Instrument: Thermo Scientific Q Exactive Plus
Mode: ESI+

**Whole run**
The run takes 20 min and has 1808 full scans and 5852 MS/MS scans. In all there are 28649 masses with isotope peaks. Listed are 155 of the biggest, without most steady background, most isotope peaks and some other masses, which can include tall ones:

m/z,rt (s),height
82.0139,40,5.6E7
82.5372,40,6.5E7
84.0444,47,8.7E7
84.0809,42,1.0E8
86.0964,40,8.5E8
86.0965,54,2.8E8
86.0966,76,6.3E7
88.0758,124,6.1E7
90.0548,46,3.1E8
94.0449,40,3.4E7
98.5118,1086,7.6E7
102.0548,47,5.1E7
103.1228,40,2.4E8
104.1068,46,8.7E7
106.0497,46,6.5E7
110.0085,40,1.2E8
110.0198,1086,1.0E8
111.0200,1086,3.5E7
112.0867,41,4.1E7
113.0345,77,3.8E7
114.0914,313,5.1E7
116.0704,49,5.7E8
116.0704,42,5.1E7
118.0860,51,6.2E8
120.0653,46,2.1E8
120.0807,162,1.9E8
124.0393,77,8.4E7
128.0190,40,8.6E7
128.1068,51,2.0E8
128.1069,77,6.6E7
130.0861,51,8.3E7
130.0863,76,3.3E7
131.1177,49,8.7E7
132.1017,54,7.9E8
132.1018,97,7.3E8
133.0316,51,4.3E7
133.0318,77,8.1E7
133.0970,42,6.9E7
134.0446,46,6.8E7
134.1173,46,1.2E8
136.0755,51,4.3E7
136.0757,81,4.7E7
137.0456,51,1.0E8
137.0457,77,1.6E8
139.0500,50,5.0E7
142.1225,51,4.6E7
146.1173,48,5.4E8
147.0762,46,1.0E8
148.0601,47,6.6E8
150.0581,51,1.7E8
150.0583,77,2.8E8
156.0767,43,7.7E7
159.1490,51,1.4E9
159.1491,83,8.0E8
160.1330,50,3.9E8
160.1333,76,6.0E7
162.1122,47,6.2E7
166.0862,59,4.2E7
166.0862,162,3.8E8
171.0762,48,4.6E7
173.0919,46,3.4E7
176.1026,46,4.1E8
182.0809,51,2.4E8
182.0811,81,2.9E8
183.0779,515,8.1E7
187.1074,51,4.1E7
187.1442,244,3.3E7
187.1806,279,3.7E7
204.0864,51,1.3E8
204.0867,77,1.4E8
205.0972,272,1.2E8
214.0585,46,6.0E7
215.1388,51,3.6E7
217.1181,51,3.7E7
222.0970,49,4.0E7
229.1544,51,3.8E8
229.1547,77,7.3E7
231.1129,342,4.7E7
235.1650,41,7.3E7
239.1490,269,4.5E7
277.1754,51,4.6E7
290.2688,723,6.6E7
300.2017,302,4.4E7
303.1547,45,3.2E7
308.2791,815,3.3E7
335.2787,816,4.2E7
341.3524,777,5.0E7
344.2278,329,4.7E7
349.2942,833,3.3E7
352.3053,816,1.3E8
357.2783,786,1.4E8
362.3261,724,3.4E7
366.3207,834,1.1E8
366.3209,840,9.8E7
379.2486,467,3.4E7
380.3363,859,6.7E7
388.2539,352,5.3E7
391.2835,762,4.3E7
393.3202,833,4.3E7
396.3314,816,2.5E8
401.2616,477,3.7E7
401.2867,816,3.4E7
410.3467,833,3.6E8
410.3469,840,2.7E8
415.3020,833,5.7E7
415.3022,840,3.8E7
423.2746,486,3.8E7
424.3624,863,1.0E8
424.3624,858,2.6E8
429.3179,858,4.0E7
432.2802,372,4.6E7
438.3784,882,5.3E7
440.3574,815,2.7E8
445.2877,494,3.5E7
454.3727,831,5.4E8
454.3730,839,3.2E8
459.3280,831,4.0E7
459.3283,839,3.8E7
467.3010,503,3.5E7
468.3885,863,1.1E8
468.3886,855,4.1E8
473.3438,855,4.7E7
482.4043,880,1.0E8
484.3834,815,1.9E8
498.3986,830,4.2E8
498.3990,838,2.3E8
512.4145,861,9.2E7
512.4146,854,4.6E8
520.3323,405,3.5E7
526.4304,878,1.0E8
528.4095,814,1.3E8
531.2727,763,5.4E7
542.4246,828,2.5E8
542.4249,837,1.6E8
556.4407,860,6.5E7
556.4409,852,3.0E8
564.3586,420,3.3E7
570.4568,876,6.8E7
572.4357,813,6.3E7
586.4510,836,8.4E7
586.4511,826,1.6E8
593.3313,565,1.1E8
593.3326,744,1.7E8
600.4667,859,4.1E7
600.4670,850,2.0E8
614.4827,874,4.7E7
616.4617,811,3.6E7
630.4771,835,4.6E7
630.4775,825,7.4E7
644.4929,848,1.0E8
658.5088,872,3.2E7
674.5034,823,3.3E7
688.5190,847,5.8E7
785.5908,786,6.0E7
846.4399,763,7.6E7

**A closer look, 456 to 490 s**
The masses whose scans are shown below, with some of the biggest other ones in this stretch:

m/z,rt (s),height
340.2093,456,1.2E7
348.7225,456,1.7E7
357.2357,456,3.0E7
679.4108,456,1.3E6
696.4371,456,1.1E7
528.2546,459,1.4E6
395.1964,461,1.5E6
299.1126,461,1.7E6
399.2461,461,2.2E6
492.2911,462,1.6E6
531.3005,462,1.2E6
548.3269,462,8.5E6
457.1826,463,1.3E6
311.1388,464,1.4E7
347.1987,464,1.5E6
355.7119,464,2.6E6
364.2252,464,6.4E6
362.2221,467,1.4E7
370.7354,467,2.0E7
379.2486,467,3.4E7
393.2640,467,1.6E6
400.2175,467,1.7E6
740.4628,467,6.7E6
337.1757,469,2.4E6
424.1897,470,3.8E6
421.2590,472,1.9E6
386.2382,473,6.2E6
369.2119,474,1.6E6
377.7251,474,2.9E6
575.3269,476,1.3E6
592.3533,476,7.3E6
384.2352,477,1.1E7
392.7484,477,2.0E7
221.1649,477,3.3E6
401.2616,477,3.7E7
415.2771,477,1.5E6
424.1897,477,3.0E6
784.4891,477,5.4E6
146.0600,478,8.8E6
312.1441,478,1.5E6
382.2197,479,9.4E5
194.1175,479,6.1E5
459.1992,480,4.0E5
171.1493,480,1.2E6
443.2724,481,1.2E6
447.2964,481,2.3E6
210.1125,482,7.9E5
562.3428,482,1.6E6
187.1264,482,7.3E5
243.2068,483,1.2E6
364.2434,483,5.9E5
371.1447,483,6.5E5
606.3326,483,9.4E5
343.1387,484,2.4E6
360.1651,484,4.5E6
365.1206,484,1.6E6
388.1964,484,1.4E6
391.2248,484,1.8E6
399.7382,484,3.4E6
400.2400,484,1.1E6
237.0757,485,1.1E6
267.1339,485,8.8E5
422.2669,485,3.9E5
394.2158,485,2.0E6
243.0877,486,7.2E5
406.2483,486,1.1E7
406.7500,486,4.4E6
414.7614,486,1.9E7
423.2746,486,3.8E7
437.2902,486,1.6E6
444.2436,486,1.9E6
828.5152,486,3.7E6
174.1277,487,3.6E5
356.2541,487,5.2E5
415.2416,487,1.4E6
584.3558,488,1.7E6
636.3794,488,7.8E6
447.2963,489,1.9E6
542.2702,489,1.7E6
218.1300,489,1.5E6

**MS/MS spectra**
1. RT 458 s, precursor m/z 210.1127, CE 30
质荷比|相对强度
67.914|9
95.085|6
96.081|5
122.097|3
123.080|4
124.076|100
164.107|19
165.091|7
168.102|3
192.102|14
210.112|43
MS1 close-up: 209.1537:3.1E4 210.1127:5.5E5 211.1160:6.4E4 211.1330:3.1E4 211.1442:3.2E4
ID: Ion C11H16NO3+, likely [M+H]+ of C11H15NO3; structure open.
Assigned peaks: 210.112 precursor; 192.102 C11H14NO2+ (loss of H2O); 165.091 C10H13O2+ (loss of CH3NO); 164.107 C10H14NO+ (loss of CH2O2); 124.076 C7H10NO+ (loss of C4H6O2); 123.080 C8H11O+ (loss of C3H5NO2); 96.081 C6H10N+; 95.085 C7H11+

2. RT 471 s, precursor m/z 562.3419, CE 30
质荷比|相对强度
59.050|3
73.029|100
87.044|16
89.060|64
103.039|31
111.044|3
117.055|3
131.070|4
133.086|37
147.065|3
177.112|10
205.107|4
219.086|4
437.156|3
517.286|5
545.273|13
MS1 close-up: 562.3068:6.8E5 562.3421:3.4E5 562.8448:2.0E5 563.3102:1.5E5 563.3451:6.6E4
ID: Ion C24H52NO13+, likely [M+NH4]+ of C24H48O13; structure open. The spectrum may be mixed.
Candidates for C24H48O13 [M+NH4]+, with the chance of each: COC(=O)CCOCCOCCOCCOCCOCCOCCOCCOCCOCCOCCO: 0.21; O=C(O)CCCOCCOCCOCCOCCOCCOCCOCCOCCOCCOCCO (in silico): 0.04; not listed: 0.75
Assigned peaks: 517.286 C22H45O13+ (loss of C2H7N); 219.086 C9H15O6+; 177.112 C8H17O4+; 133.086 C6H13O3+; 131.070 C6H11O3+; 103.039 C4H7O3+; 89.060 C4H9O2+; 87.044 C4H7O2+; 73.029 C3H5O2+

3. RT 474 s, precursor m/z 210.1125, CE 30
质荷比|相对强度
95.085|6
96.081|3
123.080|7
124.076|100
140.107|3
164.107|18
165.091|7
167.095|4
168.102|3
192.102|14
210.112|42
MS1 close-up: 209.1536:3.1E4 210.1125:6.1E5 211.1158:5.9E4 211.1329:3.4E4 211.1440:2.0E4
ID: Ion C11H16NO3+, likely [M+H]+ of C11H15NO3; structure open.
Assigned peaks: 210.112 precursor; 192.102 C11H14NO2+ (loss of H2O); 165.091 C10H13O2+ (loss of CH3NO); 164.107 C10H14NO+ (loss of CH2O2); 124.076 C7H10NO+ (loss of C4H6O2); 123.080 C8H11O+ (loss of C3H5NO2); 95.085 C7H11+

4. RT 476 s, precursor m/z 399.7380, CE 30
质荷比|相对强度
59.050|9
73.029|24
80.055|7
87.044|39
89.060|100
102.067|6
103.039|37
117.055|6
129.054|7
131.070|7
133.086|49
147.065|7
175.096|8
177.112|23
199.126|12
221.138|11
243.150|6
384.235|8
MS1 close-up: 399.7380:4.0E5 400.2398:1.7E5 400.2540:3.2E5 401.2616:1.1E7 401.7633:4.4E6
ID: Small ions: 133.086 C6H13O3+, 131.070 C6H11O3+, 129.054 C6H9O3+, 117.055 C5H9O3+, 103.039 C4H7O3+, 89.060 C4H9O2+, 87.044 C4H7O2+, 73.029 C3H5O2+, 59.050 C3H7O+. No formula scored well. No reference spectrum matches. The spectrum may be mixed.

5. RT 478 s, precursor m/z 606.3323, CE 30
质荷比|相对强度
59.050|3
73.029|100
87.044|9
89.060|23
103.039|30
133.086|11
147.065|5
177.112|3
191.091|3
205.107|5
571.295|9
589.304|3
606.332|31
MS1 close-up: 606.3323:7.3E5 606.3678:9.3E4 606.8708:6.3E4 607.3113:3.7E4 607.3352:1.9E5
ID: Ion C25H52NO15+, likely [M+NH4]+ of C25H48O15; structure open.
Candidates for C25H48O15 [M+NH4]+, with the chance of each: O=COCCOCCOCCOCCOCCOCCOCCOCCOCCOCCOCCOCC(=O)O (in silico): 0.15; COC(=O)COCCOCCOCCOCCOCCOCCOCCOCCOCCOCCOCC(=O)O: 0.07; not listed: 0.78
Assigned peaks: 606.332 precursor; 571.295 C25H47O14+ (loss of H2O + NH3); 205.107 C9H17O5+; 147.065 C6H11O4+; 133.086 C6H13O3+; 103.039 C4H7O3+; 89.060 C4H9O2+; 87.044 C4H7O2+; 73.029 C3H5O2+

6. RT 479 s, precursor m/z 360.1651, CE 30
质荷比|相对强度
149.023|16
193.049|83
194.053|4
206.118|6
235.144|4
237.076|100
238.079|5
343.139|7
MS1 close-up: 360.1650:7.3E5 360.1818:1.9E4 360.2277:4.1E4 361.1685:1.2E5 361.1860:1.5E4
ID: Ion C16H26NO8+, likely [M+NH4]+ of C16H22O8; structure open. Some main peaks are unassigned, so the spectrum may be mixed.

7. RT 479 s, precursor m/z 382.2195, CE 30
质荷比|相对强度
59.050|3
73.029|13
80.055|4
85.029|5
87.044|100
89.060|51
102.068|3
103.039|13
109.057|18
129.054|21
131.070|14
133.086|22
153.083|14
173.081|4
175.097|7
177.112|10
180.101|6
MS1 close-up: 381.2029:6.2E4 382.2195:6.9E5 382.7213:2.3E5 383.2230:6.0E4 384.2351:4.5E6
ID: Small ions: 133.086 C6H13O3+, 131.070 C6H11O3+, 129.054 C6H9O3+, 103.039 C4H7O3+, 89.060 C4H9O2+, 87.044 C4H7O2+, 73.029 C3H5O2+. Candidate ion formulas, none certain: C18H33NNaO6+, score 0.11. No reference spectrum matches.

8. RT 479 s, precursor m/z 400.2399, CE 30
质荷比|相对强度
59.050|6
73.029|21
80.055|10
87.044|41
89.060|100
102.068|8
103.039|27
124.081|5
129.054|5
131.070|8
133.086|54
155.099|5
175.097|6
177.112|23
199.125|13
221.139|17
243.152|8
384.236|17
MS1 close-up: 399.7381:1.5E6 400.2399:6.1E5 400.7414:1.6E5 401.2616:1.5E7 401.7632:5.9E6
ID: Small ions: 133.086 C6H13O3+, 131.070 C6H11O3+, 103.039 C4H7O3+, 89.060 C4H9O2+, 87.044 C4H7O2+, 73.029 C3H5O2+, 59.050 C3H7O+. No formula scored well. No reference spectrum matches. The spectrum may be mixed.

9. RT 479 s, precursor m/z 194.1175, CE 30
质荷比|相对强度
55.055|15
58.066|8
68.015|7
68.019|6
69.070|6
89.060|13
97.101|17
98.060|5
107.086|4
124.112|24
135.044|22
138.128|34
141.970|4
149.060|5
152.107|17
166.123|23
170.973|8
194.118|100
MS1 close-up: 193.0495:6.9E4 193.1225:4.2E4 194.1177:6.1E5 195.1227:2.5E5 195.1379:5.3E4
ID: Mass differences fit CO to 166.123, C2H2O to 152.107, C2H7N to 149.060, C3H9N to 135.044. Small ions: 166.123 C10H16NO+, 152.107 C9H14NO+, 138.128 C9H16N+, 124.112 C8H14N+, 107.086 C8H11+, 98.060 C5H8NO+, 97.101 C7H13+, 89.060 C4H9O2+, 69.070 C5H9+, 58.066 C3H8N+, 55.055 C4H7+. No formula scored well. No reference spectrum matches.

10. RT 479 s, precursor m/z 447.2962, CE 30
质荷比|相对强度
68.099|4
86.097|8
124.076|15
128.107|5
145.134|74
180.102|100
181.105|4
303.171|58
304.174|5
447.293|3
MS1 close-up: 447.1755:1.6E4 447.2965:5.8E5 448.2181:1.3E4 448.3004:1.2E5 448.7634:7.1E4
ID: Candidate ion formulas, none certain: C24H39N4O4+, score 0.77. Top candidate: [M+H]+ of C24H38N4O4. If C24H39N4O4+: assigned ions: 303.171 C17H23N2O3+, 180.102 C10H14NO2+, 145.134 C7H17N2O+, 128.107 C7H14NO+, 124.076 C7H10NO+, 86.097 C5H12N+. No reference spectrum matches.

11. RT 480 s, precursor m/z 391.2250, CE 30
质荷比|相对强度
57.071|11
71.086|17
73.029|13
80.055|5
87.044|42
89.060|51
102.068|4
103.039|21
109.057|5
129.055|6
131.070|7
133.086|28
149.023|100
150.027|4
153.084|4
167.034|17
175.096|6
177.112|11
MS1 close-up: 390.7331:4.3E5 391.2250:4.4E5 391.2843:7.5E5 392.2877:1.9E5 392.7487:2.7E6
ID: Small ions: 133.086 C6H13O3+, 131.070 C6H11O3+, 129.055 C6H9O3+, 103.039 C4H7O3+, 89.060 C4H9O2+, 87.044 C4H7O2+, 73.029 C3H5O2+, 71.086 C5H11+, 57.071 C4H9+. Candidate ion formulas, none certain: C19H36O6P+, score 0.30; C20H36ClO5+, score 0.12. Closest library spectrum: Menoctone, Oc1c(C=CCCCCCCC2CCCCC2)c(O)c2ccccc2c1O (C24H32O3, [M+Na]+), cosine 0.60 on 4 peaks; too weak to name it. The spectrum may be mixed.

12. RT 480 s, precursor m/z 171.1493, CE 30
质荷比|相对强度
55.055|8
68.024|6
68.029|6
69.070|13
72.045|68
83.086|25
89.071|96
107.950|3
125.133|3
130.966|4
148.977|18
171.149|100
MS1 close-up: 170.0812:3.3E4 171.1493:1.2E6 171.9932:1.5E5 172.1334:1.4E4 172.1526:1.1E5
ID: Ion C9H19N2O+, likely [M+H]+ of C9H18N2O; structure open.
Candidates for C9H18N2O [M+H]+, with the chance of each: 3-Cyclohexyl-1,1-dimethylurea, CN(C)C(=O)NC1CCCCC1: 0.27; not listed: 0.73
Assigned peaks: 171.149 precursor; 89.071 C3H9N2O+ (loss of C6H10); 83.086 C6H11+ (loss of C3H8N2O); 72.045 C3H6NO+ (loss of C6H13N); 69.070 C5H9+; 55.055 C4H7+

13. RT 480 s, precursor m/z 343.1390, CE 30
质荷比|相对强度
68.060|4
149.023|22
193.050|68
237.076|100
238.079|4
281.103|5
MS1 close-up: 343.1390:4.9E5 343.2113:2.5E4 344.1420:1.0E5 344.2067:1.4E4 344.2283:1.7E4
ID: Comes out with scan 6, and together they fit one molecule, C16H22O8, as [M+NH4]+ there and [M+H]+ here. So this ion is probably C16H23O8+.
Candidates for C16H22O8 [M+H]+, with the chance of each: bis[2-(2-hydroxyethoxy)ethyl] benzene-1,4-dicarboxylate, O=C(OCCOCCO)c1ccc(C(=O)OCCOCCO)cc1: 0.43; O=C(OCCO)c1ccc(C(=O)OCCOCCOCCO)cc1: 0.05; bis[2-(2-hydroxyethoxy)ethyl] benzene-1,3-dicarboxylate, O=C(OCCOCCO)c1cccc(C(=O)OCCOCCO)c1: 0.04; bis[1-(1-hydroxyethoxy)ethyl] benzene-1,4-dicarboxylate, CC(O)OC(C)OC(=O)c1ccc(C(=O)OC(C)OC(C)O)cc1: 0.04; not listed: 0.44
Assigned peaks: 281.103 C14H17O6+ (loss of C2H6O2); 237.076 C12H13O5+; 193.050 C10H9O4+; 149.023 C8H5O3+

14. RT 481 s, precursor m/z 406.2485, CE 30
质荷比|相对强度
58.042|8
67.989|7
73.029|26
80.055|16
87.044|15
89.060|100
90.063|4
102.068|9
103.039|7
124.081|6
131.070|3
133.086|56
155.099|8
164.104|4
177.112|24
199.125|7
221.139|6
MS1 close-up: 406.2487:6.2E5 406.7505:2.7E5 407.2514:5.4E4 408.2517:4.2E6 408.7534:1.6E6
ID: Likely multiply charged ion. This ion alone may not settle the call.

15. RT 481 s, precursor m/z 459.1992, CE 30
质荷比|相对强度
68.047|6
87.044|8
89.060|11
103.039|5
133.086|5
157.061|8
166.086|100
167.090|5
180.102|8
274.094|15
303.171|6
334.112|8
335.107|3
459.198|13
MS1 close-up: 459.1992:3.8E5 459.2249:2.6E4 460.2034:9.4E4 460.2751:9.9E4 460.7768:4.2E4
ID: Small ions: 157.061 C6H9N2O3+, 133.086 C6H13O3+, 103.039 C4H7O3+, 89.060 C4H9O2+, 87.044 C4H7O2+. Candidate ion formulas, none certain: C21H27N6O6+, score 0.36. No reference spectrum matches.

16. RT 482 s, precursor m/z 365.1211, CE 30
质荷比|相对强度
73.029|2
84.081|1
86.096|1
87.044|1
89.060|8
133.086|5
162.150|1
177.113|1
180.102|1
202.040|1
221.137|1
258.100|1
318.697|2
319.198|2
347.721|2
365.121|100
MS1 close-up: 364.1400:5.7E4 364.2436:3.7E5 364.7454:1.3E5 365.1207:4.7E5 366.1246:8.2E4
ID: Comes out with scan 6, and the two masses fit one molecule, C16H22O8, as [M+NH4]+ there and [M+Na]+ here. From this scan alone: Small ions: 133.086 C6H13O3+, 89.060 C4H9O2+, 87.044 C4H7O2+, 86.096 C5H12N+, 84.081 C5H10N+, 73.029 C3H5O2+. No formula scored well. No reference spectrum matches.

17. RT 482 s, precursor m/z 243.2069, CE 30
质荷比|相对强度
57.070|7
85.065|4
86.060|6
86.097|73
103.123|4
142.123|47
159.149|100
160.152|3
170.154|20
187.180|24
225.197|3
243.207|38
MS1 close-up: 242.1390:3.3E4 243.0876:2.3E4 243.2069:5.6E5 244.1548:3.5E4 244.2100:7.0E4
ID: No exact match. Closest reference: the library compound, CCC(=O)NCCCCCNC(C)=O ([M+H]+ 201.1598), shifted by +42.0470 (+C3H6). Formula C13H26N2O2, [M+H]+. The link is tentative.
Assigned peaks: 243.207 precursor; 225.197 C13H25N2O+ (loss of H2O); 187.180 C10H23N2O+ (loss of C3H4O); 170.154 C10H20NO+ (loss of C3H7NO); 159.149 C8H19N2O+ (loss of C5H8O); 142.123 C8H16NO+; 103.123 C5H15N2+; 86.097 C5H12N+; 86.060 C4H8NO+

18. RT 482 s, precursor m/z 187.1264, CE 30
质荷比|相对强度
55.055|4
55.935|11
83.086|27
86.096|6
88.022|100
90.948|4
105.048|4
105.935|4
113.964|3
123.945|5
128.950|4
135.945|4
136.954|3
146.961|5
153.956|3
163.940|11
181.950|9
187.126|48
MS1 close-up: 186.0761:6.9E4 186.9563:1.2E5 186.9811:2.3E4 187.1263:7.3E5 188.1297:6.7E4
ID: [M+H]+ of C9H18N2S; a weak lead is 3-cyclohexyl-1,1-dimethylthiourea, CN(C)C(=S)NC1CCCCC1 or something close to it.
Candidates for C9H18N2S [M+H]+, with the chance of each: 3-cyclohexyl-1,1-dimethylthiourea, CN(C)C(=S)NC1CCCCC1: 0.46; not listed: 0.54
Assigned peaks: 187.126 precursor; 88.022 C3H6NS+ (loss of C6H13N); 86.096 C5H12N+; 83.086 C6H11+

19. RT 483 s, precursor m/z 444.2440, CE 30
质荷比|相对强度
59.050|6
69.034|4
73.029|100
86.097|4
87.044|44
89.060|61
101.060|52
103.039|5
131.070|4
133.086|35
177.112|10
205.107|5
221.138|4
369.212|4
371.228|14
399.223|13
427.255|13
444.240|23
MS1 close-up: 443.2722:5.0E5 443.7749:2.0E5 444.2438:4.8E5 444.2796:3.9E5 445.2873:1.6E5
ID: Best ion formula, uncertain: C18H38NO11+. The spectrum may be mixed.
Assigned peaks: 444.240 precursor; 399.223 C17H35O10+ (loss of CH3NO); 371.228 C16H35O9+ (loss of C2H3NO2); 205.107 C9H17O5+; 177.112 C8H17O4+; 133.086 C6H13O3+; 103.039 C4H7O3+; 101.060 C5H9O2+; 89.060 C4H9O2+; 87.044 C4H7O2+; 73.029 C3H5O2+; 59.050 C3H7O+

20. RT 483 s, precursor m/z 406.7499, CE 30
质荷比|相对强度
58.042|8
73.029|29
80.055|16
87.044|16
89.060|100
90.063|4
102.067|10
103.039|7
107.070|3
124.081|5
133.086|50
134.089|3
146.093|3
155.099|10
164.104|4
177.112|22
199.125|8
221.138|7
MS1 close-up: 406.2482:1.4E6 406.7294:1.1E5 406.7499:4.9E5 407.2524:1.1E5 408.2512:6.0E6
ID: Small ions: 133.086 C6H13O3+, 103.039 C4H7O3+, 89.060 C4H9O2+, 87.044 C4H7O2+, 73.029 C3H5O2+. No formula scored well. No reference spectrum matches. The spectrum may be mixed.

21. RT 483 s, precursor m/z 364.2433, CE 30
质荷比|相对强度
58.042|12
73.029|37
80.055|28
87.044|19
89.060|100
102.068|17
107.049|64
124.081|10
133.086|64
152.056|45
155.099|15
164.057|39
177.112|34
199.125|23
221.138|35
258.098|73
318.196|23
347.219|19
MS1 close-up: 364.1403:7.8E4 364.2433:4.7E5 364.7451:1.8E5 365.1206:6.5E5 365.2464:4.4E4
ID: Small ions: 164.057 C6H6N5O+, 133.086 C6H13O3+, 107.049 C7H7O+, 89.060 C4H9O2+, 87.044 C4H7O2+, 73.029 C3H5O2+. No formula scored well. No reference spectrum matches.

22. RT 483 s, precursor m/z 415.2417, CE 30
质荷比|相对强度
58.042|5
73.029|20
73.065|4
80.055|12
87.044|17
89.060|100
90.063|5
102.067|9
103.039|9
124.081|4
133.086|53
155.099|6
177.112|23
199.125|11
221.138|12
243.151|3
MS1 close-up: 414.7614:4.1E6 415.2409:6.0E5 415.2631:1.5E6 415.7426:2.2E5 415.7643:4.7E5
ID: Small ions: 133.086 C6H13O3+, 103.039 C4H7O3+, 89.060 C4H9O2+, 87.044 C4H7O2+, 73.029 C3H5O2+. No formula scored well. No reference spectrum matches. The spectrum may be mixed.

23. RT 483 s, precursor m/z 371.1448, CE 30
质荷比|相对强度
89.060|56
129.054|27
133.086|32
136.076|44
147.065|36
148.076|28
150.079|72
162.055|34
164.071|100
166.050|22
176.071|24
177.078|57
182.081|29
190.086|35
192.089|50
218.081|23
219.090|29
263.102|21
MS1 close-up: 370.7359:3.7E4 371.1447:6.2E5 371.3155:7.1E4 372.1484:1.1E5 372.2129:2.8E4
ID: Candidate ion formulas, none certain: C16H23N2O8+, score 0.78. Top candidate: [M+H]+ of C16H22N2O8. If C16H23N2O8+: fragment formulas: 263.102 C13H15N2O4+, 218.081 C12H12NO3+, 190.086 C11H12NO2+, 182.081 C9H12NO3+, 176.071 C10H10NO2+, 166.050 C8H8NO3+, 164.071 C9H10NO2+, 162.055 C9H8NO2+, 148.076 C9H10NO+, 147.065 C6H11O4+, 136.076 C8H10NO+, 133.086 C6H13O3+, 129.054 C6H9O3+, 89.060 C4H9O2+. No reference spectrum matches.

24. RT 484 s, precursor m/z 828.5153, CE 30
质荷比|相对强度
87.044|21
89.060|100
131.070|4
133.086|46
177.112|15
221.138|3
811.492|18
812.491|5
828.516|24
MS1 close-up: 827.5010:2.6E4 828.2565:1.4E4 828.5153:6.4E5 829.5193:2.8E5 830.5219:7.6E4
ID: Tentatively OCCOCCOCCOCCOCCOCCOCCOCCOCCOCCOCCOCCOCCOCCOCCOCCOCCOCCO (C36H74O19, [M+NH4]+). Likely class: Organooxygen compounds.
Candidates for C36H74O19 [M+NH4]+, with the chance of each: OCCOCCOCCOCCOCCOCCOCCOCCOCCOCCOCCOCCOCCOCCOCCOCCOCCOCCO: 0.69; not listed: 0.31
Assigned peaks: 828.516 precursor; 811.492 C36H75O19+ (loss of NH3); 177.112 C8H17O4+; 133.086 C6H13O3+; 131.070 C6H11O3+; 89.060 C4H9O2+; 87.044 C4H7O2+

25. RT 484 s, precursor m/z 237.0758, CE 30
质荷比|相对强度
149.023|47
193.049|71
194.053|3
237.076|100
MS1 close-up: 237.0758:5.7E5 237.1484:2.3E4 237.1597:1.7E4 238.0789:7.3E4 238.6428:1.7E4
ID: The ion is C12H13O5+.
Assigned peaks: 237.076 precursor; 193.049 C10H9O4+ (loss of C2H4O); 149.023 C8H5O3+ (loss of C4H8O2)

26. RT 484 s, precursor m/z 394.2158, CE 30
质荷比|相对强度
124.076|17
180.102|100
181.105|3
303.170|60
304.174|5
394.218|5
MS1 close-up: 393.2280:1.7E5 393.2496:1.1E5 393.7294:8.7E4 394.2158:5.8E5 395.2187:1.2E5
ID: Formula C20H31N3O3S ([M+H]+), rings plus double bonds: 7. No structure assigned.
Assigned peaks: 394.218 precursor; 303.170 C17H23N2O3+ (loss of C3H9NS); 180.102 C10H14NO2+; 124.076 C7H10NO+

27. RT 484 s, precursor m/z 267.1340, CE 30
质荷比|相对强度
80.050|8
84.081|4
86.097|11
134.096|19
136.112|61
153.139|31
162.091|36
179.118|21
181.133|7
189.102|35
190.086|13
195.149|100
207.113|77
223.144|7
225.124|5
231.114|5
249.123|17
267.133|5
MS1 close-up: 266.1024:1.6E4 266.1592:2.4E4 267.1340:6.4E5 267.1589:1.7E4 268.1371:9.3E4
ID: Ion C13H19N2O4+, likely [M+H]+ of C13H18N2O4; structure open.
Candidates for C13H18N2O4 [M+H]+, with the chance of each: CC(=O)NCCCCCn1c(C=O)ccc1C(=O)O (in silico): 0.13; CC(=O)NCCCCC1=C(C(=O)O)N2C(=O)CC2C1: 0.04; CC(=O)NCCCCCn1cccc1C(=O)C(=O)O (in silico): 0.03; not listed: 0.80
Assigned peaks: 267.133 precursor; 249.123 C13H17N2O3+ (loss of H2O); 231.114 C13H15N2O2+ (loss of 2 H2O); 225.124 C11H17N2O3+ (loss of C2H2O); 223.144 C12H19N2O2+ (loss of CO2); 207.113 C11H15N2O2+ (loss of C2H4O2); 195.149 C11H19N2O+ (loss of C2O3); 190.086 C11H12NO2+ (loss of C2H7NO2); 189.102 C11H13N2O+ (loss of C2H6O3); 181.133 C10H17N2O+ (loss of C3H2O3); 179.118 C10H15N2O+ (loss of C3H4O3); 162.091 C10H12NO+; 153.139 C9H17N2+; 136.112 C9H14N+; 134.096 C9H12N+; 86.097 C5H12N+; 84.081 C5H10N+; 80.050 C5H6N+

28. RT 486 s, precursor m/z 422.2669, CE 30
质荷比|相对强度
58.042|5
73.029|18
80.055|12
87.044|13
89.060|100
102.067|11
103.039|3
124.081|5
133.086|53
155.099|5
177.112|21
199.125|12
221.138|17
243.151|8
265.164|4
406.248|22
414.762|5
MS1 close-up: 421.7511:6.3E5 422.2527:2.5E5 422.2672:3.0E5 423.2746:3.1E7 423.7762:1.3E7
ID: Candidate ion formulas, none certain: C20H41NO6P+, score 0.67. Top candidate: [M+H]+ of C20H40NO6P. If C20H41NO6P+: fragments: 133.086 C6H13O3+, 89.060 C4H9O2+, 87.044 C4H7O2+, 73.029 C3H5O2+. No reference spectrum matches. The spectrum may be mixed.

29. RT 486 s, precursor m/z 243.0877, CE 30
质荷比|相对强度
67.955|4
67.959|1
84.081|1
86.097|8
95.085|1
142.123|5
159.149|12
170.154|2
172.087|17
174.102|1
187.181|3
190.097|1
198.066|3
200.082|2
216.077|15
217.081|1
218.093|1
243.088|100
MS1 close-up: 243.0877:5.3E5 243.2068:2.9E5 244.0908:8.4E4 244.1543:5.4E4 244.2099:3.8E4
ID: [M+H]+ of C12H10N4O2; probably lumichrome, Cc1cc2nc3[nH]c(=O)[nH]c(=O)c3nc2cc1C or a near isomer.
Candidates for C12H10N4O2 [M+H]+, with the chance of each: lumichrome, Cc1cc2nc3[nH]c(=O)[nH]c(=O)c3nc2cc1C: 0.42; not listed: 0.58
Assigned peaks: 243.088 precursor; 216.077 C11H10N3O2+ (loss of HCN); 200.082 C11H10N3O+ (loss of HNCO); 198.066 C11H8N3O+ (loss of CH3NO); 172.087 C10H10N3+ (loss of C2HNO2)

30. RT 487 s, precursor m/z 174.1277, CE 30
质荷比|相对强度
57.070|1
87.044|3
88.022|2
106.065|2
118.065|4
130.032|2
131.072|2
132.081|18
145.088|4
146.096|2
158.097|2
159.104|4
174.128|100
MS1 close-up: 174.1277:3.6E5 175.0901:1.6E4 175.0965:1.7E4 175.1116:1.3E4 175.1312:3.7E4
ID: Tentatively 2,2,4-Trimethyl-1,2-dihydroquinoline, CC1=CC(C)(C)Nc2ccccc21 (C12H15N, [M+H]+). Likely class: Quinolines and derivatives.
Candidates for C12H15N [M+H]+, with the chance of each: 2,2,4-Trimethyl-1,2-dihydroquinoline, CC1=CC(C)(C)Nc2ccccc21: 0.64; not listed: 0.36
Assigned peaks: 174.128 precursor; 159.104 C11H13N+•; 158.097 C11H12N+ (loss of CH4); 146.096 C10H12N+ (loss of C2H4); 145.088 C10H11N+•; 132.081 C9H10N+ (loss of C3H6); 118.065 C8H8N+ (loss of C4H8); 106.065 C7H8N+ (loss of C5H8); 57.070 C4H9+

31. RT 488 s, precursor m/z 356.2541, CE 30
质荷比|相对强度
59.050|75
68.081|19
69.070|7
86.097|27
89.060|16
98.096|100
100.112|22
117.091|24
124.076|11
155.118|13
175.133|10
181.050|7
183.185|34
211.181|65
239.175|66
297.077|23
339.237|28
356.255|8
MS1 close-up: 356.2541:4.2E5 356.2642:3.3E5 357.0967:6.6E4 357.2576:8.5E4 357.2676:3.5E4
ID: Best ion formula, uncertain: C18H34N3O4+.
Assigned peaks: 356.255 precursor; 239.175 C13H23N2O2+; 211.181 C12H23N2O+; 183.185 C11H23N2+; 181.050 C9H9O4+; 175.133 C9H19O3+; 155.118 C8H15N2O+; 124.076 C7H10NO+; 117.091 C6H13O2+; 100.112 C6H14N+; 98.096 C6H12N+; 86.097 C5H12N+; 69.070 C5H9+; 59.050 C3H7O+

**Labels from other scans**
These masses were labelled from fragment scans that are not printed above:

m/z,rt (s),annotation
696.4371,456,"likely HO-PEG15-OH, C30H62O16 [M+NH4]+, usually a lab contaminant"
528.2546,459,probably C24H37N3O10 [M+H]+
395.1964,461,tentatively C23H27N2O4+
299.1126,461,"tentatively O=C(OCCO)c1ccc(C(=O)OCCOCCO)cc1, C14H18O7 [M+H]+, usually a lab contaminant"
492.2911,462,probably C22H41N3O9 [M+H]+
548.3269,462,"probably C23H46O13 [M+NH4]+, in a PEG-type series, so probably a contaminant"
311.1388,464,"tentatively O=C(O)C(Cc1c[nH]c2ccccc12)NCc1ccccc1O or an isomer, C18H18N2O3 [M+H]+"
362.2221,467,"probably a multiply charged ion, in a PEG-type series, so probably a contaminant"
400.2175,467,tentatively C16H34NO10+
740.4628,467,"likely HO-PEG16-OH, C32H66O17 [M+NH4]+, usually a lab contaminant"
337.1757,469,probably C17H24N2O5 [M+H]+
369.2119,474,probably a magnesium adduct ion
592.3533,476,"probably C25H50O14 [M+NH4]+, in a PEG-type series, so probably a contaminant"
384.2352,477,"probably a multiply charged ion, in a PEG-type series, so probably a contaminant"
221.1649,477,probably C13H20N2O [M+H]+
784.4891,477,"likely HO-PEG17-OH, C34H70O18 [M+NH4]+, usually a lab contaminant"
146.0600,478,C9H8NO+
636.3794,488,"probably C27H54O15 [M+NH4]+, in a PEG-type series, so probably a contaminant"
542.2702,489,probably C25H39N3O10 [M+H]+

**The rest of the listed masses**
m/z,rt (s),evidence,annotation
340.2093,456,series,"likely an ethoxylated polymer, in a series with steps of C2H4O"
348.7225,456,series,"likely an ethoxylated polymer, in a series with steps of C2H4O"
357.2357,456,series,"likely an ethoxylated polymer, in a series with steps of C2H4O"
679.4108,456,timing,"probably [M+H]+ of the molecule that gives 696.4371 (likely HO-PEG15-OH), usually a lab contaminant"
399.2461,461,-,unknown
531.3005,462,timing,"probably [M+H]+ of the molecule that gives 548.3269 (C23H46O13), in a PEG-type series, so probably a contaminant"
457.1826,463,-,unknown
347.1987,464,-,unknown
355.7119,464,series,"likely an ethoxylated polymer, in a series with steps of C2H4O"
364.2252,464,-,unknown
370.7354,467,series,"likely an ethoxylated polymer, in a series with steps of C2H4O"
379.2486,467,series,"likely an ethoxylated polymer, in a series with steps of C2H4O"
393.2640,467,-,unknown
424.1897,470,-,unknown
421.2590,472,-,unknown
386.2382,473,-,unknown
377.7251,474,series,"likely an ethoxylated polymer, in a series with steps of C2H4O"
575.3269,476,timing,"probably [M+H]+ of the molecule that gives 592.3533 (C25H50O14), in a PEG-type series, so probably a contaminant"
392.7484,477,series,"likely an ethoxylated polymer, in a series with steps of C2H4O"
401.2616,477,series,"likely an ethoxylated polymer, in a series with steps of C2H4O"
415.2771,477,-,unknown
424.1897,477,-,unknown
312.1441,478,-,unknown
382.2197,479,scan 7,unknown
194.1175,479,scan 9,unknown
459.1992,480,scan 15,unknown
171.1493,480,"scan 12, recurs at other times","probably C9H18N2O [M+H]+ (perhaps background, or a peak's tail)"
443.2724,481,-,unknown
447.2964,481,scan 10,unknown
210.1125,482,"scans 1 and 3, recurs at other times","probably C11H15NO3 [M+H]+ (perhaps background, or a peak's tail)"
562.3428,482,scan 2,probably C24H48O13 [M+NH4]+ (the spectrum may be mixed)
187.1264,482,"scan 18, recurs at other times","tentatively 3-cyclohexyl-1,1-dimethylthiourea or an isomer, C9H18N2S [M+H]+ (perhaps background, or a peak's tail)"
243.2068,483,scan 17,probably C13H26N2O2 [M+H]+
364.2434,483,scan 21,unknown
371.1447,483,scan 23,unknown
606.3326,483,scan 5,probably C25H48O15 [M+NH4]+
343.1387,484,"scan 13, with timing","probably [M+H]+ of the molecule that gives 360.1651 (C16H22O8), in a PEG-type series, so probably a contaminant"
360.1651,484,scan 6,"probably C16H22O8 [M+NH4]+ (the spectrum may be mixed), in a PEG-type series, so probably a contaminant"
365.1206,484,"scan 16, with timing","probably [M+Na]+ of the molecule that gives 360.1651 (C16H22O8), in a PEG-type series, so probably a contaminant"
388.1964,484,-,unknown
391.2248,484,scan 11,unknown
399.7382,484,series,"likely an ethoxylated polymer, in a series with steps of C2H4O"
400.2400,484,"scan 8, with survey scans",probably an isotope peak of 399.7382
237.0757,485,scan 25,C12H13O5+
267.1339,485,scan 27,probably C13H18N2O4 [M+H]+
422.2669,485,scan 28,unknown
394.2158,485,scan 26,probably C20H31N3O3S [M+H]+
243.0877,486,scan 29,"likely lumichrome or an isomer, C12H10N4O2 [M+H]+"
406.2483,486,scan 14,"probably a multiply charged ion, in a PEG-type series, so probably a contaminant"
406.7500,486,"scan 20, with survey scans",probably an isotope peak of 406.2483
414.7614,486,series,"likely an ethoxylated polymer, in a series with steps of C2H4O"
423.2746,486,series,"likely an ethoxylated polymer, in a series with steps of C2H4O"
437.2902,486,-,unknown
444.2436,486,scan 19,tentatively C18H38NO11+ (the spectrum may be mixed)
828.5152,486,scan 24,"tentatively OCCOCCOCCOCCOCCOCCOCCOCCOCCOCCOCCOCCOCCOCCOCCOCCOCCOCCO, C36H74O19 [M+NH4]+, usually a lab contaminant"
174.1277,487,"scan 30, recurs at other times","tentatively 2,2,4-Trimethyl-1,2-dihydroquinoline, C12H15N [M+H]+, usually a lab contaminant (perhaps background, or a peak's tail)"
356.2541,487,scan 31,tentatively C18H34N3O4+
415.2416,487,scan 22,unknown
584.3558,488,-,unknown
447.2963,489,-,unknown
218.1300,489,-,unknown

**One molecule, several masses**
- At 456 s, 2 masses probably come from one molecule, likely HO-PEG15-OH (C30H62O16), usually a lab contaminant: 696.4371 [M+NH4]+ and 679.4108 [M+H]+.
- At 462 s, 2 masses probably come from one molecule, C23H46O13, in a PEG-type series, so probably a contaminant: 548.3269 [M+NH4]+ and 531.3005 [M+H]+.
- At 476 s, 2 masses probably come from one molecule, C25H50O14, in a PEG-type series, so probably a contaminant: 592.3533 [M+NH4]+ and 575.3269 [M+H]+.
- At 484 s, 3 masses probably come from one molecule, C16H22O8, in a PEG-type series, so probably a contaminant: 360.1651 [M+NH4]+, 343.1387 [M+H]+ and 365.1206 [M+Na]+.